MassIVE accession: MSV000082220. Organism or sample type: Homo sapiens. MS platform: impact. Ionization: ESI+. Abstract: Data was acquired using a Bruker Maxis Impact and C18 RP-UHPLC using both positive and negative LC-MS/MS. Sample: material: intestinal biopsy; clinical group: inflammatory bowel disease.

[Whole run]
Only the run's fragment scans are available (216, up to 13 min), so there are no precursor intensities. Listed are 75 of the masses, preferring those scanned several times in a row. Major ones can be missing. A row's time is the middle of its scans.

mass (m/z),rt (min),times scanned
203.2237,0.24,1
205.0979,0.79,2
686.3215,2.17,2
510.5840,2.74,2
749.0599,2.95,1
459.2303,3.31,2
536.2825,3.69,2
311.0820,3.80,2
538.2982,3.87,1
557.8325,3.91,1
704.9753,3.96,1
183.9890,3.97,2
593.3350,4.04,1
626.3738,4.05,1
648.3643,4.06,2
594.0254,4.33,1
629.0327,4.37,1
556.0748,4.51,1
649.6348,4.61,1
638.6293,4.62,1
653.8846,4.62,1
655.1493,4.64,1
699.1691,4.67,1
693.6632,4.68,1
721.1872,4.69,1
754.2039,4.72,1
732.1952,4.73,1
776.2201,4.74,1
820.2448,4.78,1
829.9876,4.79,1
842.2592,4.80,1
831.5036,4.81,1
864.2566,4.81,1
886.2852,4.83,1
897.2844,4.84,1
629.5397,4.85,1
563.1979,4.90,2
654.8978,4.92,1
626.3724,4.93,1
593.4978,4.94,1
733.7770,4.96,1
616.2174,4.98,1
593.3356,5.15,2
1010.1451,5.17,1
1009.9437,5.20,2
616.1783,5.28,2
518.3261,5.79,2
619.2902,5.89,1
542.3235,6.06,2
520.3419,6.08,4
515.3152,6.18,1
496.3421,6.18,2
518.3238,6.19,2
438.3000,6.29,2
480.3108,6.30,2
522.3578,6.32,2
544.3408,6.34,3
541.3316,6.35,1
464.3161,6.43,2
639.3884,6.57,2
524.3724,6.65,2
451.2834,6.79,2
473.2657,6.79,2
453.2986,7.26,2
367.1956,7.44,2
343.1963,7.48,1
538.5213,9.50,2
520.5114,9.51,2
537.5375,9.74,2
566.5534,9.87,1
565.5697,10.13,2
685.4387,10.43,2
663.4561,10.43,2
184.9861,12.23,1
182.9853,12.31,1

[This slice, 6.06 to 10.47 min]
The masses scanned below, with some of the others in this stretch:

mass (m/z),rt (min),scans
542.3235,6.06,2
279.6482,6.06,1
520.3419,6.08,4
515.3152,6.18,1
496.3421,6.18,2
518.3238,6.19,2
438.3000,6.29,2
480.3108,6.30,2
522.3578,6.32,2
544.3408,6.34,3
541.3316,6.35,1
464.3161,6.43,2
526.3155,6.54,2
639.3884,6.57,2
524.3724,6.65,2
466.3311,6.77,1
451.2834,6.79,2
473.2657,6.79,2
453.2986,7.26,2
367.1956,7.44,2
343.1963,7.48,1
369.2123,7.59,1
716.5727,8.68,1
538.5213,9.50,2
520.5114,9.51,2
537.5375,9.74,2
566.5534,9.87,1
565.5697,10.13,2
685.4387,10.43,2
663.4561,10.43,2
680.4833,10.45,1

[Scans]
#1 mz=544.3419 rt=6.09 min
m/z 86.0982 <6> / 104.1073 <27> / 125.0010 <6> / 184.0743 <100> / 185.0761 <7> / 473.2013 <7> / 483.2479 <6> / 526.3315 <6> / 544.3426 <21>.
Probably LPC 20:4, C28H50NO7P, as [M+H]+.
Fragment ions:
- 544.3426 C28H51NO7P+ precursor
- 526.3315 C28H49NO6P+
- 184.0743 C5H15NO4P+
- 125.0010 C2H6O4P+
- 104.1073 C5H14NO+

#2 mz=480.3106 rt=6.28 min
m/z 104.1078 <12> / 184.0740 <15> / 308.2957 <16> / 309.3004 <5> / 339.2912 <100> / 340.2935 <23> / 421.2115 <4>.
Composition C23H47NO7P+; not identified further. Class: Glycerophospholipids.
Fragment ions:
- 339.2912 C21H39O3+
- 308.2957 C20H38NO+
- 184.0740 C5H15NO4P+
- 104.1078 C5H14NO+

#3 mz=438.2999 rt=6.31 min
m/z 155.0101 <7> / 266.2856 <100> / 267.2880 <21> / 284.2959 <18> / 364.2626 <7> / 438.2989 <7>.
C21H44NO6P, seen as [M+H]+: LPE O-16:1. (ether lysophosphatidylethanolamine).
Fragment ions:
- 438.2989 C21H45NO6P+ precursor
- 364.2626 C18H39NO4P+
- 284.2959 C18H38NO+
- 266.2856 C18H36N+
- 155.0101 C3H8O5P+

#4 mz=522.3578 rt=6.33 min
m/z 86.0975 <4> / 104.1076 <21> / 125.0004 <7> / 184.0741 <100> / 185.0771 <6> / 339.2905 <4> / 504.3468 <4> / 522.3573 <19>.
Fragments are those of a lysophosphatidylcholine. Mass fits LPC 18:1, C26H52NO7P, as [M+H]+.
Fragment ions:
- 522.3573 C26H53NO7P+ precursor
- 504.3468 C26H51NO6P+
- 339.2905 C21H39O3+
- 184.0741 C5H15NO4P+
- 125.0004 C2H6O4P+
- 104.1076 C5H14NO+
- 86.0975 C5H12N+

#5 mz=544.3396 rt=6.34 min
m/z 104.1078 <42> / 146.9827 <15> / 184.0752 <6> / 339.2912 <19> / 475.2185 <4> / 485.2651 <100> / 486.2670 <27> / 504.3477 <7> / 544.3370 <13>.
Appears at about the same time as scan 4, and together they fit one molecule, C26H52NO7P, as [M+H]+ there and [M+Na]+ here. The ion is then C26H52NNaO7P+.
Fragment ions:
- 504.3477 C26H51NO6P+
- 485.2651 C23H43NaO7P+
- 339.2912 C21H39O3+
- 146.9827 C2H5NaO4P+
- 104.1078 C5H14NO+

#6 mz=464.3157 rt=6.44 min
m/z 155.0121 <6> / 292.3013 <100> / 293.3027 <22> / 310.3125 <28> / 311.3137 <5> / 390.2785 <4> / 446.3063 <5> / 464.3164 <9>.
Ion C23H47NO6P+, likely [M+H]+ of C23H46NO6P; structure open. Class: Glycerophospholipids.
Chance of each structure for C23H46NO6P [M+H]+:
- CCCCCC=CCC=CCCCCCCCCNCCOP(=O)(O)OCC(O)CO (in silico) (0.14)
- something else (0.86)
Fragment ions:
- 464.3164 C23H47NO6P+ precursor
- 446.3063 C23H45NO5P+
- 390.2785 C20H41NO4P+
- 310.3125 C20H40NO+
- 292.3013 C20H38N+

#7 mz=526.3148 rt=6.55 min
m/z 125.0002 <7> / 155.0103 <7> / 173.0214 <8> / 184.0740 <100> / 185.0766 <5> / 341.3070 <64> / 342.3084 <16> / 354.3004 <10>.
Tentatively the lipid LPS 18:0 (C24H48NO9P, [M+H]+).
Fragment ions:
- 354.3004 C21H40NO3+
- 341.3070 C21H41O3+
- 184.0740 C5H15NO4P+
- 173.0214 C3H10O6P+
- 155.0103 C3H8O5P+
- 125.0002 C2H6O4P+

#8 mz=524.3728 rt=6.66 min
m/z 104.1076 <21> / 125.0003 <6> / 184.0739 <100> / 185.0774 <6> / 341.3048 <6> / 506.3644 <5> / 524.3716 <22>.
[M+H]+ of LPC 18:0, C26H54NO7P (rule-based lipid annotation).
Fragment ions:
- 524.3716 C26H55NO7P+ precursor
- 506.3644 C26H53NO6P+
- 184.0739 C5H15NO4P+
- 125.0003 C2H6O4P+
- 104.1076 C5H14NO+

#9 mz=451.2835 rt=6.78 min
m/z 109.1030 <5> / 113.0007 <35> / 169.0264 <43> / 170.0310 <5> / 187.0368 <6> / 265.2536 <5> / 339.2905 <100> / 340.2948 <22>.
[M+H]+ of C22H43O7P; a weak lead is CCCCCCCCC=CCCCCCCCC(=O)OCC(O)COP(=O)(O)OC or something close to it. Class: Glycerophospholipids.
Fragment ions:
- 339.2905 C21H39O3+
- 265.2536 C18H33O+
- 187.0368 C4H12O6P+
- 169.0264 C4H10O5P+
- 113.0007 CH6O4P+

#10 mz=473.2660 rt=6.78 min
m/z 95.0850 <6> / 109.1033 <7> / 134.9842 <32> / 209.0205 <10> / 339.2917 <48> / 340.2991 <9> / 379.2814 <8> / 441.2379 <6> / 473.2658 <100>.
Elutes with scan 9, and the two masses fit one molecule, C22H43O7P, as [M+H]+ there and [M+Na]+ here. [M+Na]+ of C22H43O7P; a weak lead is CCCCCCCCC=CCCCCCCCC(=O)OCC(O)COP(=O)(O)OC or something close to it. Class: Glycerophospholipids.
Fragment ions:
- 473.2658 C22H43NaO7P+ precursor
- 441.2379 C21H39NaO6P+
- 339.2917 C21H39O3+
- 134.9842 C3H4O4P+
- 95.0850 C7H11+

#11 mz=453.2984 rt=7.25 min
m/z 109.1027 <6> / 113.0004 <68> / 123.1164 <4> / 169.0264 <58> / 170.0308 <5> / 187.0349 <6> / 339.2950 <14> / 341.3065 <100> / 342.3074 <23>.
Ion C22H46O7P+, likely [M+H]+ of C22H45O7P; structure open. Class: Glycerophospholipids.
Chance of each structure for C22H45O7P [M+H]+:
- CCCCCCCCCCCCCCCCCC(=O)OCC(O)COP(=O)(O)OC (0.46)
- something else (0.54)
Fragment ions:
- 341.3065 C21H41O3+
- 169.0264 C4H10O5P+
- 123.1164 C9H15+
- 113.0004 CH6O4P+

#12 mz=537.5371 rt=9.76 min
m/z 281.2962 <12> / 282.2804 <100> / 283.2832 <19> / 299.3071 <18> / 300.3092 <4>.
[M+H]+ of C34H68N2O2; a weak lead is N-[2-(hexadecanoylamino)ethyl]hexadecanamide, CCCCCCCCCCCCCCCC(=O)NCCNC(=O)CCCCCCCCCCCCCCC or something close to it. Class: Fatty Acyls.
Fragment ions:
- 299.3071 C18H39N2O+
- 282.2804 C18H36NO+
- 281.2962 C18H37N2+

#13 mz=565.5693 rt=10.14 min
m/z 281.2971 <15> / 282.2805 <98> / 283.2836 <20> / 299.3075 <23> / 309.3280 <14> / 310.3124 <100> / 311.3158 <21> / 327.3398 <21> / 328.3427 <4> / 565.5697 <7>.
Likely N-[2-(hexadecanoylamino)ethyl]octadecanamide, CCCCCCCCCCCCCCCCCC(=O)NCCNC(=O)CCCCCCCCCCCCCCC or a close isomer (C36H72N2O2, [M+H]+). Class: Fatty Acyls.
Fragment ions:
- 565.5697 C36H73N2O2+ precursor
- 310.3124 C20H40NO+
- 309.3280 C20H41N2+
- 299.3075 C18H39N2O+
- 282.2805 C18H36NO+
- 281.2971 C18H37N2+

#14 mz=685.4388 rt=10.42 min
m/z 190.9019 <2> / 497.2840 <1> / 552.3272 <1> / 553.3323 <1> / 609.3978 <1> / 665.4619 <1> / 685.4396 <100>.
Tentative composition C42H63NaO4P+. Another ion of the same compound would help confirm this.

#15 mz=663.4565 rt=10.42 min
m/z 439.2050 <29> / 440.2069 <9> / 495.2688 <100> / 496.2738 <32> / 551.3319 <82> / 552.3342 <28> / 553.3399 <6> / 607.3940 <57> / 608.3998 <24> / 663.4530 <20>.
Level 2: Tris(2,4-di-tert-butylphenyl)phosphate | C42H63O4P | [M+H]+ | CC(C)(C)c1ccc(OP(=O)(Oc2ccc(C(C)(C)C)cc2C(C)(C)C)Oc2ccc(C(C)(C)C)cc2C(C)(C)C)c(C(C)(C)C)c1. Class: Organic acids and derivatives > Organic phosphoric acids and derivatives.
Fragment ions:
- 663.4530 C42H64O4P+ precursor
- 607.3940 C38H56O4P+
- 551.3319 C34H48O4P+
- 495.2688 C30H40O4P+
- 439.2050 C26H32O4P+

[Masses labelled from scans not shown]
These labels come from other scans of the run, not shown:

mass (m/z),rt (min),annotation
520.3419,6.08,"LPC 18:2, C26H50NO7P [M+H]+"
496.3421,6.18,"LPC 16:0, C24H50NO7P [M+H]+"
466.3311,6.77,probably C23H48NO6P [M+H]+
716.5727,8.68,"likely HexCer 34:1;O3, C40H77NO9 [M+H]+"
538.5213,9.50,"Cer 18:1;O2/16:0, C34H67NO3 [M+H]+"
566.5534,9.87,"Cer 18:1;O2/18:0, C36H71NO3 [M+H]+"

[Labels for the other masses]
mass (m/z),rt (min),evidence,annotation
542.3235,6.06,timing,probably [M+Na]+ of the molecule that gives 520.3419 (LPC 18:2)
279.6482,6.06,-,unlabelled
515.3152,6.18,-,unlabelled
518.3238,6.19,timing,probably [M+Na]+ of the molecule that gives 496.3421 (LPC 16:0)
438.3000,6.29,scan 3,"putatively LPE O-16:1, C21H44NO6P [M+H]+"
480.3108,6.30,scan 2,C23H47NO7P+
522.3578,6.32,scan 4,"LPC 18:1, C26H52NO7P [M+H]+"
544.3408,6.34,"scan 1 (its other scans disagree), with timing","likely LPC 20:4, C28H50NO7P [M+H]+, though it may just be [M+Na]+ of the molecule that gives 522.3578 (LPC 18:1)"
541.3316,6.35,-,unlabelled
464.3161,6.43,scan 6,probably C23H46NO6P [M+H]+
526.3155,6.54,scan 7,"tentatively LPS 18:0, C24H48NO9P [M+H]+"
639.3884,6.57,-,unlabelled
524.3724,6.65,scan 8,"LPC 18:0, C26H54NO7P [M+H]+"
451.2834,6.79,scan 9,"tentatively CCCCCCCCC=CCCCCCCCC(=O)OCC(O)COP(=O)(O)OC or an isomer, C22H43O7P [M+H]+"
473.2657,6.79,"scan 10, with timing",probably [M+Na]+ of the molecule that gives 451.2834 (tentatively CCCCCCCCC=CCCCCCCCC(=O)OCC(O)COP(=O)(O)OC or an isomer)
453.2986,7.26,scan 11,probably C22H45O7P [M+H]+
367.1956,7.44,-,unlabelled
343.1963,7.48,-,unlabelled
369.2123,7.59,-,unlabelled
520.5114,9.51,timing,probably [M+H-H2O]+ of the molecule that gives 538.5213 (Cer 18:1;O2/16:0)
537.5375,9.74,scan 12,"tentatively N-[2-(hexadecanoylamino)ethyl]hexadecanamide or an isomer, C34H68N2O2 [M+H]+, usually a lab contaminant"
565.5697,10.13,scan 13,"likely N-[2-(hexadecanoylamino)ethyl]octadecanamide or an isomer, C36H72N2O2 [M+H]+, usually a lab contaminant"
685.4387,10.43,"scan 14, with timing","probably [M+Na]+ of the molecule that gives 663.4561 (putatively Tris(2,4-di-tert-butylphenyl)phosphate), usually a lab contaminant"
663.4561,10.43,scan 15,"putatively Tris(2,4-di-tert-butylphenyl)phosphate, C42H63O4P [M+H]+, usually a lab contaminant"
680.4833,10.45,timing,"probably [M+NH4]+ of the molecule that gives 663.4561 (putatively Tris(2,4-di-tert-butylphenyl)phosphate), usually a lab contaminant"

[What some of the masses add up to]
- At 6.08 min, 2 masses probably come from one molecule, LPC 18:2 (C26H50NO7P): 520.3419 [M+H]+ and 542.3235 [M+Na]+.
- At 6.18 min, 2 masses probably come from one molecule, LPC 16:0 (C24H50NO7P): 496.3421 [M+H]+ and 518.3238 [M+Na]+.
- At 6.79 min, 2 masses probably come from one molecule, tentatively CCCCCCCCC=CCCCCCCCC(=O)OCC(O)COP(=O)(O)OC or an isomer (C22H43O7P): 451.2834 [M+H]+ and 473.2657 [M+Na]+.
- At 9.50 min, 2 masses probably come from one molecule, Cer 18:1;O2/16:0 (C34H67NO3): 538.5213 [M+H]+ and 520.5114 [M+H-H2O]+.
- At 10.43 min, 3 masses probably come from one molecule, putatively Tris(2,4-di-tert-butylphenyl)phosphate (C42H63O4P), usually a lab contaminant: 663.4561 [M+H]+, 685.4387 [M+Na]+ and 680.4833 [M+NH4]+.